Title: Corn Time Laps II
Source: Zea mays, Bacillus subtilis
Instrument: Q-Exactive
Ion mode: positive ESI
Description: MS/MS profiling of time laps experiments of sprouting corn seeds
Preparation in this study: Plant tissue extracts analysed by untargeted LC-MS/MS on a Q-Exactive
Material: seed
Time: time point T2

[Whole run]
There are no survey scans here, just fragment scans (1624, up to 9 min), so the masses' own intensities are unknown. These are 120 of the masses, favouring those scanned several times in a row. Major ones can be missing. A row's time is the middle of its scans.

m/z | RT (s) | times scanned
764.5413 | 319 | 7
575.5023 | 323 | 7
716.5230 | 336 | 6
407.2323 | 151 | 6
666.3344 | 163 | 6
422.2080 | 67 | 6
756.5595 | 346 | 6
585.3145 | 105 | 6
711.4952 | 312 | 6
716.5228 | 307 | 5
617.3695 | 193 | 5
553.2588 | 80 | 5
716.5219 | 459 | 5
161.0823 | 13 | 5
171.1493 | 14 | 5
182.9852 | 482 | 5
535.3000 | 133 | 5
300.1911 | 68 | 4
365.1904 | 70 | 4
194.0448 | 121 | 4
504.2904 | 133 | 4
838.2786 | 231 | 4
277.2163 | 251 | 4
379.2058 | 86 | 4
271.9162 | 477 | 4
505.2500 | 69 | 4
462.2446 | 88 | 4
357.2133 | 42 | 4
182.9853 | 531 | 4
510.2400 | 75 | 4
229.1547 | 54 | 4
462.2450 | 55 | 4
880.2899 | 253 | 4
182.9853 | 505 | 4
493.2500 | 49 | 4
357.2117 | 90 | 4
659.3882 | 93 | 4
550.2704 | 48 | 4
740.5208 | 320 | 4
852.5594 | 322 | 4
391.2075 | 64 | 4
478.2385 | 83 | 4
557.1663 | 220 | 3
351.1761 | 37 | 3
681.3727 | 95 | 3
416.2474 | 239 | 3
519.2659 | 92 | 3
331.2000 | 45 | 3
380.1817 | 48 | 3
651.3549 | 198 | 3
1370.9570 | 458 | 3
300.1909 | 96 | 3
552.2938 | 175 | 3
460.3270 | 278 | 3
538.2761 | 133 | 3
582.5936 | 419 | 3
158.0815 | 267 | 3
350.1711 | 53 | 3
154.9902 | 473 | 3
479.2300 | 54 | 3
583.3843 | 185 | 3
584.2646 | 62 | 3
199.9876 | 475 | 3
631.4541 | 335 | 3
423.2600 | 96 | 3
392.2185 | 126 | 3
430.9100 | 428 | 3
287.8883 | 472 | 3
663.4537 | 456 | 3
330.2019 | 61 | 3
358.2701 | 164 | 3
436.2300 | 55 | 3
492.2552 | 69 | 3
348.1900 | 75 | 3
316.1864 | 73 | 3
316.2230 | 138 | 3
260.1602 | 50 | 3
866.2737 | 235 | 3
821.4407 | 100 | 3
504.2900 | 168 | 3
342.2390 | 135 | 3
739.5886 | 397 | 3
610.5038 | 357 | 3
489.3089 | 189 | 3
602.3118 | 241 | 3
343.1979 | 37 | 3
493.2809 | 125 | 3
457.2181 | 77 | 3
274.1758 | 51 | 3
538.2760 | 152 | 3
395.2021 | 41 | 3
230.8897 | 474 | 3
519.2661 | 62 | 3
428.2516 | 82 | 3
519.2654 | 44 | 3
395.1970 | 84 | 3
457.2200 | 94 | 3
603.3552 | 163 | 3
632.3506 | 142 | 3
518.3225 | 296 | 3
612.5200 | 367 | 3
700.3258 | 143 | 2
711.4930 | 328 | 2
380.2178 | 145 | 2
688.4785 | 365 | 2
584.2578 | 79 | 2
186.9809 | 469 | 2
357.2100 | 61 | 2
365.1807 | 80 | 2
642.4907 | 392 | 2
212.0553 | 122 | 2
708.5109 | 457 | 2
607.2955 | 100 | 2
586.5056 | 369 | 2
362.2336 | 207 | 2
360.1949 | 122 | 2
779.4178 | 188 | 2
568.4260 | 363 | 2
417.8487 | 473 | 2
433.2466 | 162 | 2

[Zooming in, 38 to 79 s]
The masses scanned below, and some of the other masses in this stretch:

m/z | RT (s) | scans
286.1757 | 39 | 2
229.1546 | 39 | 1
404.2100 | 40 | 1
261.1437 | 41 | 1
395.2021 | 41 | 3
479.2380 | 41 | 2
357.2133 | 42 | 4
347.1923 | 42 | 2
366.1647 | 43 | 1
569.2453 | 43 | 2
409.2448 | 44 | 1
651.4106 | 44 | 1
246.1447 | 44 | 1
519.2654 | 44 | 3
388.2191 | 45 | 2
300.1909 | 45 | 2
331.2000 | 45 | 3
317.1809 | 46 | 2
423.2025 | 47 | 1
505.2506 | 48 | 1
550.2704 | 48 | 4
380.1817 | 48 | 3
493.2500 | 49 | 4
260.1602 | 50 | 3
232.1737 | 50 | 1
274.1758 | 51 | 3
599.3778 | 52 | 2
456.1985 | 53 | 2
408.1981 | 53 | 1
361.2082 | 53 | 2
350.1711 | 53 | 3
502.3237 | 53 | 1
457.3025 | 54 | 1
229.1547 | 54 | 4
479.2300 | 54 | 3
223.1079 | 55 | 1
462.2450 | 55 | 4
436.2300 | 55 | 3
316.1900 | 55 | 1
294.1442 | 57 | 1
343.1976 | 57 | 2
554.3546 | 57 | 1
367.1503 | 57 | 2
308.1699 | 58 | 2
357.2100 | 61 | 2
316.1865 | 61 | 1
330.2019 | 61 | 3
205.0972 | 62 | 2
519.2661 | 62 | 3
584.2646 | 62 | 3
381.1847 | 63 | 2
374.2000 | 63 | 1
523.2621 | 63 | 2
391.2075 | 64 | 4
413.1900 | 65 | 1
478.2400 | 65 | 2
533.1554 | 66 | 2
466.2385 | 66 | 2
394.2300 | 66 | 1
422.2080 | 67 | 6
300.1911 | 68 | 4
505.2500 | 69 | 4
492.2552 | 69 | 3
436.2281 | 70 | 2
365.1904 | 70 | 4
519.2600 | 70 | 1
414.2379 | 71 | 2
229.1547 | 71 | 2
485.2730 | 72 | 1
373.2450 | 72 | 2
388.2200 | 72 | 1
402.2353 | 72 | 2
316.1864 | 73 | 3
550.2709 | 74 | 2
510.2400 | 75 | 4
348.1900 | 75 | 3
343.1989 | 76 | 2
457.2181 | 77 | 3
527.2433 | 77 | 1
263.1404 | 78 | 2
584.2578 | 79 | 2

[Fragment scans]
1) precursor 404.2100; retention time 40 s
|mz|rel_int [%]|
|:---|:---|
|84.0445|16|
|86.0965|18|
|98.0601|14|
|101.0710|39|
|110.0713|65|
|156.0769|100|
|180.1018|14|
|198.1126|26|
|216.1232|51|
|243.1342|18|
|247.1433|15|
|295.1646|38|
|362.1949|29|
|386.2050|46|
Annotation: Low-mass fragments fit 101.0710 C4H9N2O+, 86.0965 C5H12N+, 84.0445 C4H6NO+.

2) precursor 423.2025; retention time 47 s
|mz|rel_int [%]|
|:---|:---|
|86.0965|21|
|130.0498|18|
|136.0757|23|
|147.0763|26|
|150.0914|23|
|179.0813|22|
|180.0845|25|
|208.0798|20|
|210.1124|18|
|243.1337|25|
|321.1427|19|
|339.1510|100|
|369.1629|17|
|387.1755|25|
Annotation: Tentative formulas, best first: C23H27N4O4+, score 0.12. Low-mass fragments fit 130.0498 C5H8NO3+, 86.0965 C5H12N+.

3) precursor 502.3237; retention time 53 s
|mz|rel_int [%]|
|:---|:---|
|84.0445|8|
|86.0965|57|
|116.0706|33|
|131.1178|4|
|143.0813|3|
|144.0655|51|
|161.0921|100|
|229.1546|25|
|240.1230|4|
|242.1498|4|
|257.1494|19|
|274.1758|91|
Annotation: Tentative composition C23H44N5O7+.
Assigned peaks:
  84.0445 C4H6NO+
  86.0965 C5H12N+
  116.0706 C5H10NO2+
  131.1178 C6H15N2O+
  144.0655 C6H10NO3+
  161.0921 C6H13N2O3+
  229.1546 C11H21N2O3+
  257.1494 C12H21N2O4+
  274.1758 C12H24N3O4+

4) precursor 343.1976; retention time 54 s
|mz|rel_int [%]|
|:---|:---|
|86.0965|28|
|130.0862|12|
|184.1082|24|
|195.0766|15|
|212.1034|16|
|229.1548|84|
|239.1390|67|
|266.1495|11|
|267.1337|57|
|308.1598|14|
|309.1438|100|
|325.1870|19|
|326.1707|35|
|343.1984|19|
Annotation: Tentative composition C15H27N4O5+.
Assigned peaks:
  86.0965 C5H12N+
  130.0862 C6H12NO2+
  184.1082 C8H14N3O2+
  195.0766 C9H11N2O3+
  212.1034 C9H14N3O3+
  229.1548 C11H21N2O3+
  239.1390 C12H19N2O3+
  266.1495 C13H20N3O3+ (C2H7NO2 lost)
  267.1337 C13H19N2O4+ (C2H8N2O lost)
  308.1598 C15H22N3O4+ (H2O + NH3 lost)
  325.1870 C15H25N4O4+ (H2O lost)
  326.1707 C15H24N3O5+ (NH3 lost)
  343.1984 C15H27N4O5+ (precursor)

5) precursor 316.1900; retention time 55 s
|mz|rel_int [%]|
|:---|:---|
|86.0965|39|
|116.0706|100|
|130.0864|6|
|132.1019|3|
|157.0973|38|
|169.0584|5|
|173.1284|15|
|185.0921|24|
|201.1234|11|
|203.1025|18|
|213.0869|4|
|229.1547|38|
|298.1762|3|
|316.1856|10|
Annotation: Low-mass fragments fit 116.0706 C5H10NO2+, 86.0965 C5H12N+.

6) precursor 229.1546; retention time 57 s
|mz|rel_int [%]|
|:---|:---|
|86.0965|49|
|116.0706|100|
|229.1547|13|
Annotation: C11H21N2O3+; most likely C11H20N2O3 as [M+H]+. No structure assigned.
Assigned peaks:
  86.0965 C5H12N+
  116.0706 C5H10NO2+
  229.1547 C11H21N2O3+ (precursor)
Structure candidates for C11H20N2O3 [M+H]+, most likely first:
  H-Ile-Pro-OH, CCC(C)C(N)C(=O)N1CCCC1C(=O)O (0.29)
  Leucylproline, CC(C)CC(N)C(=O)N1CCCC1C(=O)O (0.17)
  not listed (0.54)

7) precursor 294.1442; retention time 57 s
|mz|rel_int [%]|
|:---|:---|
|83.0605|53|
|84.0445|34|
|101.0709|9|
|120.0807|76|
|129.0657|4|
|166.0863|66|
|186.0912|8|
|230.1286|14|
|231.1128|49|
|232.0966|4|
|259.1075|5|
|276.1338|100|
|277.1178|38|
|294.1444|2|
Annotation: [M+H]+ of C14H19N3O4; a weak lead is Gln-Phe, NC(=O)CCC(N)C(=O)NC(Cc1ccccc1)C(=O)O or something close to it.
Assigned peaks:
  83.0605 C4H7N2+
  84.0445 C4H6NO+
  101.0709 C4H9N2O+
  120.0807 C8H10N+
  166.0863 C9H12NO2+
  186.0912 C12H12NO+
  230.1286 C13H16N3O+ (CH2O2 + H2O lost)
  231.1128 C13H15N2O2+ (CH5NO2 lost)
  259.1075 C14H15N2O3+ (H2O + NH3 lost)
  276.1338 C14H18N3O3+ (H2O lost)
  277.1178 C14H17N2O4+ (NH3 lost)
  294.1444 C14H20N3O4+ (precursor)

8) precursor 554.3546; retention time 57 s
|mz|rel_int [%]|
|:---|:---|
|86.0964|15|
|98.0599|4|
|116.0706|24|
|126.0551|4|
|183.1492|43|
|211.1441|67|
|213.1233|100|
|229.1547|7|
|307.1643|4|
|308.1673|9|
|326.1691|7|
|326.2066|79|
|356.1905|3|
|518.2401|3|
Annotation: Tentative composition C27H48N5O7+.
Assigned peaks:
  86.0964 C5H12N+
  98.0599 C5H8NO+
  116.0706 C5H10NO2+
  126.0551 C6H8NO2+
  183.1492 C10H19N2O+
  211.1441 C11H19N2O2+
  213.1233 C10H17N2O3+
  229.1547 C11H21N2O3+
  326.2066 C16H28N3O4+

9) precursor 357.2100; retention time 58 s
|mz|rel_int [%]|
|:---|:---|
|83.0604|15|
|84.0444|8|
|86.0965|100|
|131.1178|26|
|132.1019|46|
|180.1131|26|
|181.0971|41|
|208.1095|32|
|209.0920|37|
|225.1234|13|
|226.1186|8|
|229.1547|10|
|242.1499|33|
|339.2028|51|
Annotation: Tentative composition C16H29N4O5+.
Assigned peaks:
  83.0604 C4H7N2+
  84.0444 C4H6NO+
  86.0965 C5H12N+
  131.1178 C6H15N2O+
  132.1019 C6H14NO2+
  180.1131 C9H14N3O+
  181.0971 C9H13N2O2+
  209.0920 C10H13N2O3+
  225.1234 C11H17N2O3+
  226.1186 C10H16N3O3+
  229.1547 C11H21N2O3+
  242.1499 C11H20N3O3+
  339.2028 C16H27N4O4+ (H2O lost)

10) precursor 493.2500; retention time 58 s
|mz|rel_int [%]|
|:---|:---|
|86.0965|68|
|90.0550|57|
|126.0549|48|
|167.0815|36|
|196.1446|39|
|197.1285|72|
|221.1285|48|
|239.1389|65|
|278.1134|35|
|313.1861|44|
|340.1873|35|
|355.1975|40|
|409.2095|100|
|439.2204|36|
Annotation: C20H37N4O10+; most likely C20H36N4O10 as [M+H]+. No structure assigned.
Assigned peaks:
  86.0965 C5H12N+
  90.0550 C3H8NO2+
  126.0549 C6H8NO2+
  167.0815 C8H11N2O2+
  196.1446 C10H18N3O+
  197.1285 C10H17N2O2+
  221.1285 C12H17N2O2+
  239.1389 C12H19N2O3+
  340.1873 C16H26N3O5+
  439.2204 C20H31N4O7+ (3 H2O lost)

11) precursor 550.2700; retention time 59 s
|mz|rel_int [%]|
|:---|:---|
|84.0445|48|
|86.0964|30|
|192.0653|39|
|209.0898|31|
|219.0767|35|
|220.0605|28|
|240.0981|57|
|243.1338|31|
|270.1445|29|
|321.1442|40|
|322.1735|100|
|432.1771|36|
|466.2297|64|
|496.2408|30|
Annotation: Tentative composition C22H40N5O11+. A better scan would help confirm this.
Assigned peaks:
  84.0445 C4H6NO+
  86.0964 C5H12N+
  192.0653 C10H10NO3+
  219.0767 C11H11N2O3+
  240.0981 C10H14N3O4+
  243.1338 C11H19N2O4+
  270.1445 C12H20N3O4+
  432.1771 C21H26N3O7+
  496.2408 C22H34N5O8+ (3 H2O lost)

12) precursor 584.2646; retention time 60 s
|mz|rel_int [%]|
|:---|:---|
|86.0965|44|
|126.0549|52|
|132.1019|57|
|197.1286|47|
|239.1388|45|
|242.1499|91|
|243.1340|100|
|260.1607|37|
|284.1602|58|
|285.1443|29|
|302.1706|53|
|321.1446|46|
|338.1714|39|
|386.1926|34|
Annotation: Tentative composition C22H39N7NaO10+. This ion alone may not settle the call.
Assigned peaks:
  86.0965 C5H12N+
  126.0549 C6H8NO2+
  132.1019 C6H14NO2+
  197.1286 C10H17N2O2+
  239.1388 C12H19N2O3+

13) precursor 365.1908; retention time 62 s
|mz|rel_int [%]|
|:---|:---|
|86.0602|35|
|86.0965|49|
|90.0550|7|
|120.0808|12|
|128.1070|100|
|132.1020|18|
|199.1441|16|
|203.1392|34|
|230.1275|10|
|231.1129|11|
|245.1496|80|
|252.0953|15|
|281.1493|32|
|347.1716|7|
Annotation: C15H29N2O8+; most likely C15H28N2O8 as [M+H]+. No structure assigned.
Assigned peaks:
  86.0602 C4H8NO+
  86.0965 C5H12N+
  90.0550 C3H8NO2+
  120.0808 C8H10N+
  128.1070 C7H14NO+
  132.1020 C6H14NO2+
  199.1441 C10H19N2O2+
  203.1392 C9H19N2O3+
  231.1129 C13H15N2O2+
  245.1496 C11H21N2O4+
  281.1493 C14H21N2O4+

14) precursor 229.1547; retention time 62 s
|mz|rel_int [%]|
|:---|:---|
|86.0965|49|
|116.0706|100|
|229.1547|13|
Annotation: C11H21N2O3+; most likely C11H20N2O3 as [M+H]+. No structure assigned.
Assigned peaks:
  86.0965 C5H12N+
  116.0706 C5H10NO2+
  229.1547 C11H21N2O3+ (precursor)
Structure candidates for C11H20N2O3 [M+H]+, most likely first:
  H-Ile-Pro-OH, CCC(C)C(N)C(=O)N1CCCC1C(=O)O (0.29)
  Leucylproline, CC(C)CC(N)C(=O)N1CCCC1C(=O)O (0.17)
  not listed (0.54)

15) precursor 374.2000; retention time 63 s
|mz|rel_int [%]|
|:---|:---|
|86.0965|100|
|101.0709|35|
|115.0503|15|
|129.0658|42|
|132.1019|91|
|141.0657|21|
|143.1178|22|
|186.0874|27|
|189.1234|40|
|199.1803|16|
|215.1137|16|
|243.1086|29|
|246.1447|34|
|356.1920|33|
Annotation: Tentative composition C15H28N5O6+.
Assigned peaks:
  86.0965 C5H12N+
  101.0709 C4H9N2O+
  115.0503 C4H7N2O2+
  129.0658 C5H9N2O2+
  132.1019 C6H14NO2+
  141.0657 C6H9N2O2+
  143.1178 C7H15N2O+
  186.0874 C7H12N3O3+
  189.1234 C8H17N2O3+
  199.1803 C11H23N2O+
  215.1137 C8H15N4O3+
  243.1086 C9H15N4O4+
  246.1447 C10H20N3O4+
  356.1920 C15H26N5O5+ (H2O lost)

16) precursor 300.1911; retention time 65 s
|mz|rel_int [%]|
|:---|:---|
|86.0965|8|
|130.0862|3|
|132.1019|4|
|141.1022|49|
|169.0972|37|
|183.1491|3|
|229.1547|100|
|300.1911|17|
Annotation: [M+H]+ of C14H25N3O4; a weak lead is Ala-Pro-Ile, CCC(C)C(NC(=O)C1CCCN1C(=O)C(C)N)C(=O)O or something close to it.
Assigned peaks:
  86.0965 C5H12N+
  141.1022 C7H13N2O+
  169.0972 C8H13N2O2+
  229.1547 C11H21N2O3+ (C3H5NO lost)
  300.1911 C14H26N3O4+ (precursor)
Structure candidates for C14H25N3O4 [M+H]+, most likely first:
  Ala-Pro-Ile, CCC(C)C(NC(=O)C1CCCN1C(=O)C(C)N)C(=O)O (0.39)
  Ala-Pro-Leu, CC(C)CC(NC(=O)C1CCCN1C(=O)C(C)N)C(=O)O (0.18)
  not listed (0.43)

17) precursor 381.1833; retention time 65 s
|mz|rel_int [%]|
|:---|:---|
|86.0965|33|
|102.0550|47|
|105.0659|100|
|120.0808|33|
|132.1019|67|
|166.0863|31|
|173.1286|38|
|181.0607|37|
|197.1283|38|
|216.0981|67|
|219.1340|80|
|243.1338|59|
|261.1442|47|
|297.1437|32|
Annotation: C15H29N2O9+; most likely C15H28N2O9 as [M+H]+. No structure assigned. A better scan would help confirm this.
Assigned peaks:
  86.0965 C5H12N+
  102.0550 C4H8NO2+
  105.0659 C3H9N2O2+
  120.0808 C8H10N+
  132.1019 C6H14NO2+
  166.0863 C9H12NO2+
  173.1286 C8H17N2O2+
  181.0607 C8H9N2O3+
  197.1283 C10H17N2O2+
  219.1340 C9H19N2O4+
  243.1338 C11H19N2O4+
  261.1442 C11H21N2O5+
  297.1437 C14H21N2O5+

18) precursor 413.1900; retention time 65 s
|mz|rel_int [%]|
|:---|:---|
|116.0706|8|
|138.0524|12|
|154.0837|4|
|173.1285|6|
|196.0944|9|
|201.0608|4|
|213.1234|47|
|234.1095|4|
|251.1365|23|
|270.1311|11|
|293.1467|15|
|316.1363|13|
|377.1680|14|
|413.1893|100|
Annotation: Tentative composition C17H30N2NaO8+.
Assigned peaks:
  116.0706 C5H10NO2+
  138.0524 C5H9NNaO2+
  154.0837 C6H13NNaO2+
  173.1285 C8H17N2O2+
  196.0944 C8H15NNaO3+
  201.0608 C5H13O8+
  213.1234 C10H17N2O3+
  234.1095 C11H17NNaO3+
  251.1365 C11H20N2NaO3+
  270.1311 C11H21NNaO5+
  293.1467 C13H22N2NaO4+
  316.1363 C12H23NNaO7+ (C5H7NO lost)
  413.1893 C17H30N2NaO8+ (precursor)

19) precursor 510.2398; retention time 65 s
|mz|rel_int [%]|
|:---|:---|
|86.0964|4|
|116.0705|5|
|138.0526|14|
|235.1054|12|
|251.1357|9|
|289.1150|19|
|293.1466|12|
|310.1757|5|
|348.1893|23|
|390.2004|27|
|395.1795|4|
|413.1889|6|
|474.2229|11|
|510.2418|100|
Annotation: C22H37N3NaO9+; most likely C22H37N3O9 as [M+Na]+. No structure assigned.
Assigned peaks:
  86.0964 C5H12N+
  116.0705 C5H10NO2+
  138.0526 C5H9NNaO2+
  235.1054 C10H16N2NaO3+
  251.1357 C11H20N2NaO3+
  289.1150 C13H18N2NaO4+
  293.1466 C13H22N2NaO4+
  348.1893 C16H27N3NaO4+
  510.2418 C22H37N3NaO9+ (precursor)
Structure candidates for C22H37N3O9 [M+Na]+, most likely first:
  CC(C)CC(NCC(=O)C(O)C(O)C(O)CO)C(=O)N1CCCC1C(=O)N1CCCC1C(=O)O (in silico) (0.12)
  CCC(C)C(NCC(=O)C(O)C(O)C(O)CO)C(=O)N1CCCC1C(=O)N1CCCC1C(=O)O (in silico) (0.06)
  not listed (0.82)

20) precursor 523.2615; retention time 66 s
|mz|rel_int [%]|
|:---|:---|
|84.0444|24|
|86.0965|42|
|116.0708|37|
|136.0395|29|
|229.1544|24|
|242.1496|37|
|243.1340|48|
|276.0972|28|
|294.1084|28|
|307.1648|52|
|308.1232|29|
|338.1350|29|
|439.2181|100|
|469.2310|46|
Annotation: Tentative composition C21H39N4O11+.
Assigned peaks:
  84.0444 C4H6NO+
  86.0965 C5H12N+
  116.0708 C5H10NO2+
  136.0395 C7H6NO2+
  229.1544 C11H21N2O3+
  242.1496 C11H20N3O3+
  243.1340 C11H19N2O4+
  276.0972 C13H14N3O4+
  469.2310 C21H33N4O8+ (3 H2O lost)

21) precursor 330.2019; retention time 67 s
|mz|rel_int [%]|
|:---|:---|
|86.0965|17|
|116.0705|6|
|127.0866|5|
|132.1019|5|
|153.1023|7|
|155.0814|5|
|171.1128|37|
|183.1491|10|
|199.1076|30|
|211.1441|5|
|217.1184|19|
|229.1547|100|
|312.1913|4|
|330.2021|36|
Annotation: C15H28N3O5+; most likely C15H27N3O5 as [M+H]+. No structure assigned.
Assigned peaks:
  86.0965 C5H12N+
  116.0705 C5H10NO2+
  127.0866 C6H11N2O+
  132.1019 C6H14NO2+
  153.1023 C8H13N2O+
  155.0814 C7H11N2O2+
  171.1128 C8H15N2O2+
  183.1491 C10H19N2O+
  199.1076 C9H15N2O3+
  211.1441 C11H19N2O2+
  217.1184 C9H17N2O4+
  229.1547 C11H21N2O3+
  312.1913 C15H26N3O4+ (H2O lost)
  330.2021 C15H28N3O5+ (precursor)
Structure candidates for C15H27N3O5 [M+H]+, most likely first:
  Thr-Pro-Ile, CCC(C)C(NC(=O)C1CCCN1C(=O)C(N)C(C)O)C(=O)O (0.20)
  Thr-Pro-Leu, CC(C)CC(NC(=O)C1CCCN1C(=O)C(N)C(C)O)C(=O)O (0.04)
  not listed (0.76)

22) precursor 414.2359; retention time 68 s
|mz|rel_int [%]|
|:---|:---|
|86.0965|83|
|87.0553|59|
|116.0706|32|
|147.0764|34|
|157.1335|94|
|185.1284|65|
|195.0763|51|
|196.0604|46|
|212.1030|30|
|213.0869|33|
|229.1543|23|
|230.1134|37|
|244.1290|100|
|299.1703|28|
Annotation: C18H32N5O6+; most likely C18H31N5O6 as [M+H]+. No structure assigned. A better scan would help confirm this.
Assigned peaks:
  86.0965 C5H12N+
  87.0553 C3H7N2O+
  116.0706 C5H10NO2+
  147.0764 C5H11N2O3+
  157.1335 C8H17N2O+
  185.1284 C9H17N2O2+
  195.0763 C9H11N2O3+
  212.1030 C9H14N3O3+
  213.0869 C9H13N2O4+
  229.1543 C11H21N2O3+
  230.1134 C9H16N3O4+
  244.1290 C10H18N3O4+
  299.1703 C13H23N4O4+

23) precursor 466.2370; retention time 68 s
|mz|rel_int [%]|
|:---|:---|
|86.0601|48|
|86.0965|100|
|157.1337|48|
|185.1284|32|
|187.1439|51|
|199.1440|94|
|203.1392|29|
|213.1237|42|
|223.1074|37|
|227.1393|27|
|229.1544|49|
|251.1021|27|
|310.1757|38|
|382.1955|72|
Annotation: Tentative formulas, best first: C23H36N3O5S+, score 0.13. Low-mass fragments fit 86.0965 C5H12N+, 86.0601 C4H8NO+.

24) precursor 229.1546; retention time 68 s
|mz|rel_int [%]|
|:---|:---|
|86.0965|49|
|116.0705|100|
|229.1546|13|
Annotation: C11H21N2O3+; most likely C11H20N2O3 as [M+H]+. No structure assigned.
Assigned peaks:
  86.0965 C5H12N+
  116.0705 C5H10NO2+
  229.1546 C11H21N2O3+ (precursor)
Structure candidates for C11H20N2O3 [M+H]+, most likely first:
  H-Ile-Pro-OH, CCC(C)C(N)C(=O)N1CCCC1C(=O)O (0.29)
  Leucylproline, CC(C)CC(N)C(=O)N1CCCC1C(=O)O (0.17)
  not listed (0.54)

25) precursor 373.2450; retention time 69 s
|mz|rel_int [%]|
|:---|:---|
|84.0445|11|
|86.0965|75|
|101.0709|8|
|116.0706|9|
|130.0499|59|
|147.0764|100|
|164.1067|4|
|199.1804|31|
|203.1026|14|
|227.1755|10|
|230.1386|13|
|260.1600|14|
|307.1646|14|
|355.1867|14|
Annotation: C17H33N4O5+; most likely C17H32N4O5 as [M+H]+. No structure assigned.
Assigned peaks:
  84.0445 C4H6NO+
  86.0965 C5H12N+
  101.0709 C4H9N2O+
  116.0706 C5H10NO2+
  130.0499 C5H8NO3+
  147.0764 C5H11N2O3+
  164.1067 C10H14NO+
  199.1804 C11H23N2O+
  203.1026 C8H15N2O4+
  227.1755 C12H23N2O2+
  230.1386 C11H20NO4+
  260.1600 C11H22N3O4+
Structure candidates for C17H32N4O5 [M+H]+, most likely first:
  Leu-Leu-Gln, CC(C)CC(N)C(=O)NC(CC(C)C)C(=O)NC(CCC(N)=O)C(=O)O (0.12)
  Ile-Ile-Gln, CCC(C)C(N)C(=O)NC(C(=O)NC(CCC(N)=O)C(=O)O)C(C)CC (0.09)
  Leu-Ile-Gln, CCC(C)C(NC(=O)C(N)CC(C)C)C(=O)NC(CCC(N)=O)C(=O)O (0.08)
  Ile-Leu-Gln, CCC(C)C(N)C(=O)NC(CC(C)C)C(=O)NC(CCC(N)=O)C(=O)O (0.07)
  not listed (0.64)

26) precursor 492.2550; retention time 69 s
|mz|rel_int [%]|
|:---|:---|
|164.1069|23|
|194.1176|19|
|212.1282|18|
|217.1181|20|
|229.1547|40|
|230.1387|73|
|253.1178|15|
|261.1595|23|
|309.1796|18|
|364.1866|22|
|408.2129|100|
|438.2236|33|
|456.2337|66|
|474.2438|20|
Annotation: Tentative composition C21H38N3O10+.
Assigned peaks:
  164.1069 C10H14NO+
  194.1176 C11H16NO2+
  212.1282 C11H18NO3+
  217.1181 C9H17N2O4+
  229.1547 C11H21N2O3+
  230.1387 C11H20NO4+
  253.1178 C12H17N2O4+
  261.1595 C15H21N2O2+
  309.1796 C16H25N2O4+
  364.1866 C18H26N3O5+
  408.2129 C20H30N3O6+
  438.2236 C21H32N3O7+ (3 H2O lost)
  456.2337 C21H34N3O8+ (2 H2O lost)
  474.2438 C21H36N3O9+ (H2O lost)

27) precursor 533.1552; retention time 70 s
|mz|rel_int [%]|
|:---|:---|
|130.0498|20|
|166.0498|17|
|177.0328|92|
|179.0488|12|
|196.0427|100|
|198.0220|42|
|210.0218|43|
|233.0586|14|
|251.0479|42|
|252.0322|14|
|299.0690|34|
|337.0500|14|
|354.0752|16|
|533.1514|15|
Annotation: C20H29N4O11S+; most likely C20H28N4O11S as [M+H]+. No structure assigned.
Assigned peaks:
  130.0498 C5H8NO3+
  166.0498 C8H8NO3+
  196.0427 C9H10NO2S+
  198.0220 C8H8NO3S+
  210.0218 C9H8NO3S+
  299.0690 C12H15N2O5S+
  354.0752 C14H16N3O6S+
  533.1514 C20H29N4O11S+ (precursor)

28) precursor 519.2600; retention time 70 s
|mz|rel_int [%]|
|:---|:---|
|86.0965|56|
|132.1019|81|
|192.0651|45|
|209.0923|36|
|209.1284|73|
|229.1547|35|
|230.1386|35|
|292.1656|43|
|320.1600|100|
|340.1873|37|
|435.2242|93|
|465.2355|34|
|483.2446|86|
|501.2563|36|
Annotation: Low-mass fragments fit 86.0965 C5H12N+.

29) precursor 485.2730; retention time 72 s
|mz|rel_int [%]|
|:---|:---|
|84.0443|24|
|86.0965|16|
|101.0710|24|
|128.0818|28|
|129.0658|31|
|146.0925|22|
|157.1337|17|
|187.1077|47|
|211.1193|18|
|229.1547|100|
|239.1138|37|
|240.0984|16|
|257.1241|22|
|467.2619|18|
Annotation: C21H37N6O7+; most likely C21H36N6O7 as [M+H]+. No structure assigned.
Assigned peaks:
  84.0443 C4H6NO+
  86.0965 C5H12N+
  101.0710 C4H9N2O+
  128.0818 C5H10N3O+
  129.0658 C5H9N2O2+
  146.0925 C5H12N3O2+
  157.1337 C8H17N2O+
  187.1077 C8H15N2O3+
  211.1193 C9H15N4O2+
  229.1547 C11H21N2O3+
  240.0984 C10H14N3O4+
  257.1241 C10H17N4O4+
  467.2619 C21H35N6O6+ (H2O lost)

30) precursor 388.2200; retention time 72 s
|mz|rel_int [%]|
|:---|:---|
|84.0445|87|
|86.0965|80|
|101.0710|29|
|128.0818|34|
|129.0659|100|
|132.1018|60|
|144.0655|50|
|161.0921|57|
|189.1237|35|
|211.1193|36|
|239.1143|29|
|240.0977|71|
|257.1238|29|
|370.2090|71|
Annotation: C16H30N5O6+; most likely C16H29N5O6 as [M+H]+. No structure assigned.
Assigned peaks:
  84.0445 C4H6NO+
  86.0965 C5H12N+
  101.0710 C4H9N2O+
  128.0818 C5H10N3O+
  129.0659 C5H9N2O2+
  132.1018 C6H14NO2+
  144.0655 C6H10NO3+
  161.0921 C6H13N2O3+
  189.1237 C8H17N2O3+
  211.1193 C9H15N4O2+
  239.1143 C10H15N4O3+
  240.0977 C10H14N3O4+
  257.1238 C10H17N4O4+
  370.2090 C16H28N5O5+ (H2O lost)
Structure candidates for C16H29N5O6 [M+H]+, most likely first:
  Gln-Gln-Leu, CC(C)CC(NC(=O)C(CCC(N)=O)NC(=O)C(N)CCC(N)=O)C(=O)O (0.28)
  Gln-Gln-Ile, CCC(C)C(NC(=O)C(CCC(N)=O)NC(=O)C(N)CCC(N)=O)C(=O)O (0.15)
  not listed (0.57)

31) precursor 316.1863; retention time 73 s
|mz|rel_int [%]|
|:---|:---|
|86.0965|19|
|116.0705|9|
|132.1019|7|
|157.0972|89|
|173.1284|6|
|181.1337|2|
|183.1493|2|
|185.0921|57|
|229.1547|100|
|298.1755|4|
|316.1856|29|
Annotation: C14H26N3O5+; most likely C14H25N3O5 as [M+H]+. No structure assigned.
Assigned peaks:
  86.0965 C5H12N+
  116.0705 C5H10NO2+
  132.1019 C6H14NO2+
  157.0972 C7H13N2O2+
  173.1284 C8H17N2O2+
  185.0921 C8H13N2O3+
  229.1547 C11H21N2O3+ (C3H5NO2 lost)
  298.1755 C14H24N3O4+ (H2O lost)
  316.1856 C14H26N3O5+ (precursor)

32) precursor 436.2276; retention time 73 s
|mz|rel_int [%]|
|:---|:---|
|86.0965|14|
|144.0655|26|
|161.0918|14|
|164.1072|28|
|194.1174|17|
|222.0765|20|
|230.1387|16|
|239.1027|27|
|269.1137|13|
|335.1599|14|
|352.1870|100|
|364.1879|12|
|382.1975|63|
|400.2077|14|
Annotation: C18H34N3O9+; most likely C18H33N3O9 as [M+H]+. No structure assigned.
Assigned peaks:
  86.0965 C5H12N+
  144.0655 C6H10NO3+
  161.0918 C6H13N2O3+
  164.1072 C10H14NO+
  194.1174 C11H16NO2+
  222.0765 C11H12NO4+
  230.1387 C11H20NO4+
  239.1027 C11H15N2O4+
  335.1599 C17H23N2O5+
  352.1870 C17H26N3O5+
  364.1879 C18H26N3O5+
  382.1975 C18H28N3O6+ (3 H2O lost)
  400.2077 C18H30N3O7+ (2 H2O lost)

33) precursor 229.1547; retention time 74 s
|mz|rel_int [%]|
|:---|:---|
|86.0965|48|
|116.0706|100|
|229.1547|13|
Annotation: Composition C11H21N2O3+; not identified further. Possibly formed in the source.
Assigned peaks:
  86.0965 C5H12N+
  116.0706 C5H10NO2+
  229.1547 C11H21N2O3+ (precursor)

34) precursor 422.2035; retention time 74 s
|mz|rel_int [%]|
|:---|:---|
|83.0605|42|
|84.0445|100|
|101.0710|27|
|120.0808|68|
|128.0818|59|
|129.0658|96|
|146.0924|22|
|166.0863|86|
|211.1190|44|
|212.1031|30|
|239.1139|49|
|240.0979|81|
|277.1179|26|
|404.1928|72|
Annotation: [M+H]+ of C19H27N5O6; probably Gln-Gln-Phe, NC(=O)CCC(N)C(=O)NC(CCC(N)=O)C(=O)NC(Cc1ccccc1)C(=O)O or a near isomer.
Assigned peaks:
  83.0605 C4H7N2+
  84.0445 C4H6NO+
  101.0710 C4H9N2O+
  120.0808 C8H10N+
  128.0818 C5H10N3O+
  129.0658 C5H9N2O2+
  146.0924 C5H12N3O2+
  166.0863 C9H12NO2+
  212.1031 C9H14N3O3+
  239.1139 C10H15N4O3+
  240.0979 C10H14N3O4+
  277.1179 C14H17N2O4+
  404.1928 C19H26N5O5+ (H2O lost)

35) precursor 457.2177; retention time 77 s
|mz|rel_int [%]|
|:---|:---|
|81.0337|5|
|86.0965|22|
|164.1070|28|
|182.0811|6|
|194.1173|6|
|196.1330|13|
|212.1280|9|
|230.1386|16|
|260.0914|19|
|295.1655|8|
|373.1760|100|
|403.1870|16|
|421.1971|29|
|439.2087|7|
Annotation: C21H33N2O9+; most likely C21H32N2O9 as [M+H]+. No structure assigned.
Assigned peaks:
  81.0337 C5H5O+
  86.0965 C5H12N+
  164.1070 C10H14NO+
  182.0811 C9H12NO3+
  194.1173 C11H16NO2+
  196.1330 C11H18NO2+
  212.1280 C11H18NO3+
  230.1386 C11H20NO4+
  295.1655 C15H23N2O4+
  373.1760 C20H25N2O5+
  403.1870 C21H27N2O6+ (3 H2O lost)
  421.1971 C21H29N2O7+ (2 H2O lost)
  439.2087 C21H31N2O8+ (H2O lost)

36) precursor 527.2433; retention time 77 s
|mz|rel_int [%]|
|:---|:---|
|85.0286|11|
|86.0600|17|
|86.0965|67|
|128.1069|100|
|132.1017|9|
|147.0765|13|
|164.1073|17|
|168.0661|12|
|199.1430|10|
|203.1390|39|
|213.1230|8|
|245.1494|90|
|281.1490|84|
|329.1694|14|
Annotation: Tentative formulas, best first: C21H39N2O13+, score 0.10. Precursor loses C12H20O10 to 203.1390. Low-mass fragments fit 168.0661 C8H10NO3+, 86.0965 C5H12N+, 86.0600 C4H8NO+, 85.0286 C4H5O2+.

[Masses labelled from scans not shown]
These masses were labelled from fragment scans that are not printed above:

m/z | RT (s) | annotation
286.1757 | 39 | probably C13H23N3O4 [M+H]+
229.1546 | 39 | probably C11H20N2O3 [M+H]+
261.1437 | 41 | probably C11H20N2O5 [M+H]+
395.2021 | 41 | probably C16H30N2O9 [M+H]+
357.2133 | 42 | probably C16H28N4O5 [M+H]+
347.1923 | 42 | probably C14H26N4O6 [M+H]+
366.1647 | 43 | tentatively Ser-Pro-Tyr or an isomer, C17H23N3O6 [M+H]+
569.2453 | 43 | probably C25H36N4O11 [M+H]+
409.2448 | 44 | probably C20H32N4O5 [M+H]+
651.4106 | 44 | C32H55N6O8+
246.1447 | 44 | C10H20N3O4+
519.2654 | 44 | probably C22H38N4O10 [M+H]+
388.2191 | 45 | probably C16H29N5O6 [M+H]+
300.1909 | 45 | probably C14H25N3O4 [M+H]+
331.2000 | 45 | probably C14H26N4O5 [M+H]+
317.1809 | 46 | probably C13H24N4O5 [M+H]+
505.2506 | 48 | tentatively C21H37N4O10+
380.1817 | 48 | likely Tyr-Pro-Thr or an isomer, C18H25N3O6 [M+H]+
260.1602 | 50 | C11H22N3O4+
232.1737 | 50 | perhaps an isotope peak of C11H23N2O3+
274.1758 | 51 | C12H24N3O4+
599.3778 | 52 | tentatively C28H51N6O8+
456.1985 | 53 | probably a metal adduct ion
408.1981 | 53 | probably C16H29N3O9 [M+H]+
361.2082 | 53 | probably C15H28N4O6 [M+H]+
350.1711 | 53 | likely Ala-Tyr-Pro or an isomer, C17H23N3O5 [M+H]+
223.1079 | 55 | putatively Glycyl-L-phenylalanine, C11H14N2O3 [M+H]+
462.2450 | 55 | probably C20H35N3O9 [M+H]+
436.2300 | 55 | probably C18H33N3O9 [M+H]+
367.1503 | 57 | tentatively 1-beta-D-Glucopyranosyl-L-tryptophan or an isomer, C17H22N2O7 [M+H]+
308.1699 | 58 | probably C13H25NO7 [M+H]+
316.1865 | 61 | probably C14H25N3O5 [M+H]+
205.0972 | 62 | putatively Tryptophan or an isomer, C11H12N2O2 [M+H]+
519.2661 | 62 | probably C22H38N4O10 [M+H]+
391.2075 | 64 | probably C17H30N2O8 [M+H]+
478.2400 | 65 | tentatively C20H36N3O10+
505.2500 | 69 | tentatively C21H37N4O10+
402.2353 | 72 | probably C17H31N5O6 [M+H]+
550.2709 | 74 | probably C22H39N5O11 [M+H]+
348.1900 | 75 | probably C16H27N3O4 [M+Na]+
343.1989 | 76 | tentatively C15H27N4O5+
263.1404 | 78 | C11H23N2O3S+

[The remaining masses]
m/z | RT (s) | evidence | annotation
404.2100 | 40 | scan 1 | no label
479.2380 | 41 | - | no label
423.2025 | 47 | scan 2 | no label
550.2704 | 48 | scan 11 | tentatively C22H40N5O11+
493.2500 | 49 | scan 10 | probably C20H36N4O10 [M+H]+
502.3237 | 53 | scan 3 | tentatively C23H44N5O7+
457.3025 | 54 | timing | probably [2M+H]+ of the molecule that gives 229.1547 (C11H20N2O3)
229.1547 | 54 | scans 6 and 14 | probably C11H20N2O3 [M+H]+
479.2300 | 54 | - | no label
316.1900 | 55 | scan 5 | no label
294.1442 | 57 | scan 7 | tentatively Gln-Phe or an isomer, C14H19N3O4 [M+H]+
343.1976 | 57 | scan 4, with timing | probably [M+H-H2O]+ of the molecule that gives 361.2082 (C15H28N4O6)
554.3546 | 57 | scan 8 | tentatively C27H48N5O7+
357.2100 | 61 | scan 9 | tentatively C16H29N4O5+
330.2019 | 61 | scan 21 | probably C15H27N3O5 [M+H]+
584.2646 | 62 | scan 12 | tentatively C22H39N7NaO10+
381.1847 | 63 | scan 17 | probably C15H28N2O9 [M+H]+
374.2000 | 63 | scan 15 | tentatively C15H28N5O6+
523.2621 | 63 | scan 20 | tentatively C21H39N4O11+
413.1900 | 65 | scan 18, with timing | probably [M+Na]+ of the molecule that gives 391.2075 (C17H30N2O8)
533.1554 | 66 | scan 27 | probably C20H28N4O11S [M+H]+
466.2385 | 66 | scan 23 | no label
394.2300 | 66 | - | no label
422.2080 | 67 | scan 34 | likely Gln-Gln-Phe or an isomer, C19H27N5O6 [M+H]+
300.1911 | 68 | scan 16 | tentatively Ala-Pro-Ile or an isomer, C14H25N3O4 [M+H]+
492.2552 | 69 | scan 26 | tentatively C21H38N3O10+
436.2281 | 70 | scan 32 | probably C18H33N3O9 [M+H]+
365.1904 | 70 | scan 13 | probably C15H28N2O8 [M+H]+
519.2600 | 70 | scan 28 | no label
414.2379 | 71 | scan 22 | probably C18H31N5O6 [M+H]+
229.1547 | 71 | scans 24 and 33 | probably C11H20N2O3 [M+H]+
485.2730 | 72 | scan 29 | probably C21H36N6O7 [M+H]+
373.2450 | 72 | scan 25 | probably C17H32N4O5 [M+H]+
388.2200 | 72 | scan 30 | probably C16H29N5O6 [M+H]+
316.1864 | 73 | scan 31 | probably C14H25N3O5 [M+H]+
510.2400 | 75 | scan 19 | probably C22H37N3O9 [M+Na]+
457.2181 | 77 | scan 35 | probably C21H32N2O9 [M+H]+
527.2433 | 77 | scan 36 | no label
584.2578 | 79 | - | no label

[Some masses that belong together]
- At 53 s, 2 masses probably come from one molecule, C15H28N4O6: 361.2082 [M+H]+ and 343.1976 [M+H-H2O]+.
- At 54 s, 2 masses probably come from one molecule, C11H20N2O3: 229.1547 [M+H]+ and 457.3025 [2M+H]+.
- At 64 s, 2 masses probably come from one molecule, C17H30N2O8: 391.2075 [M+H]+ and 413.1900 [M+Na]+.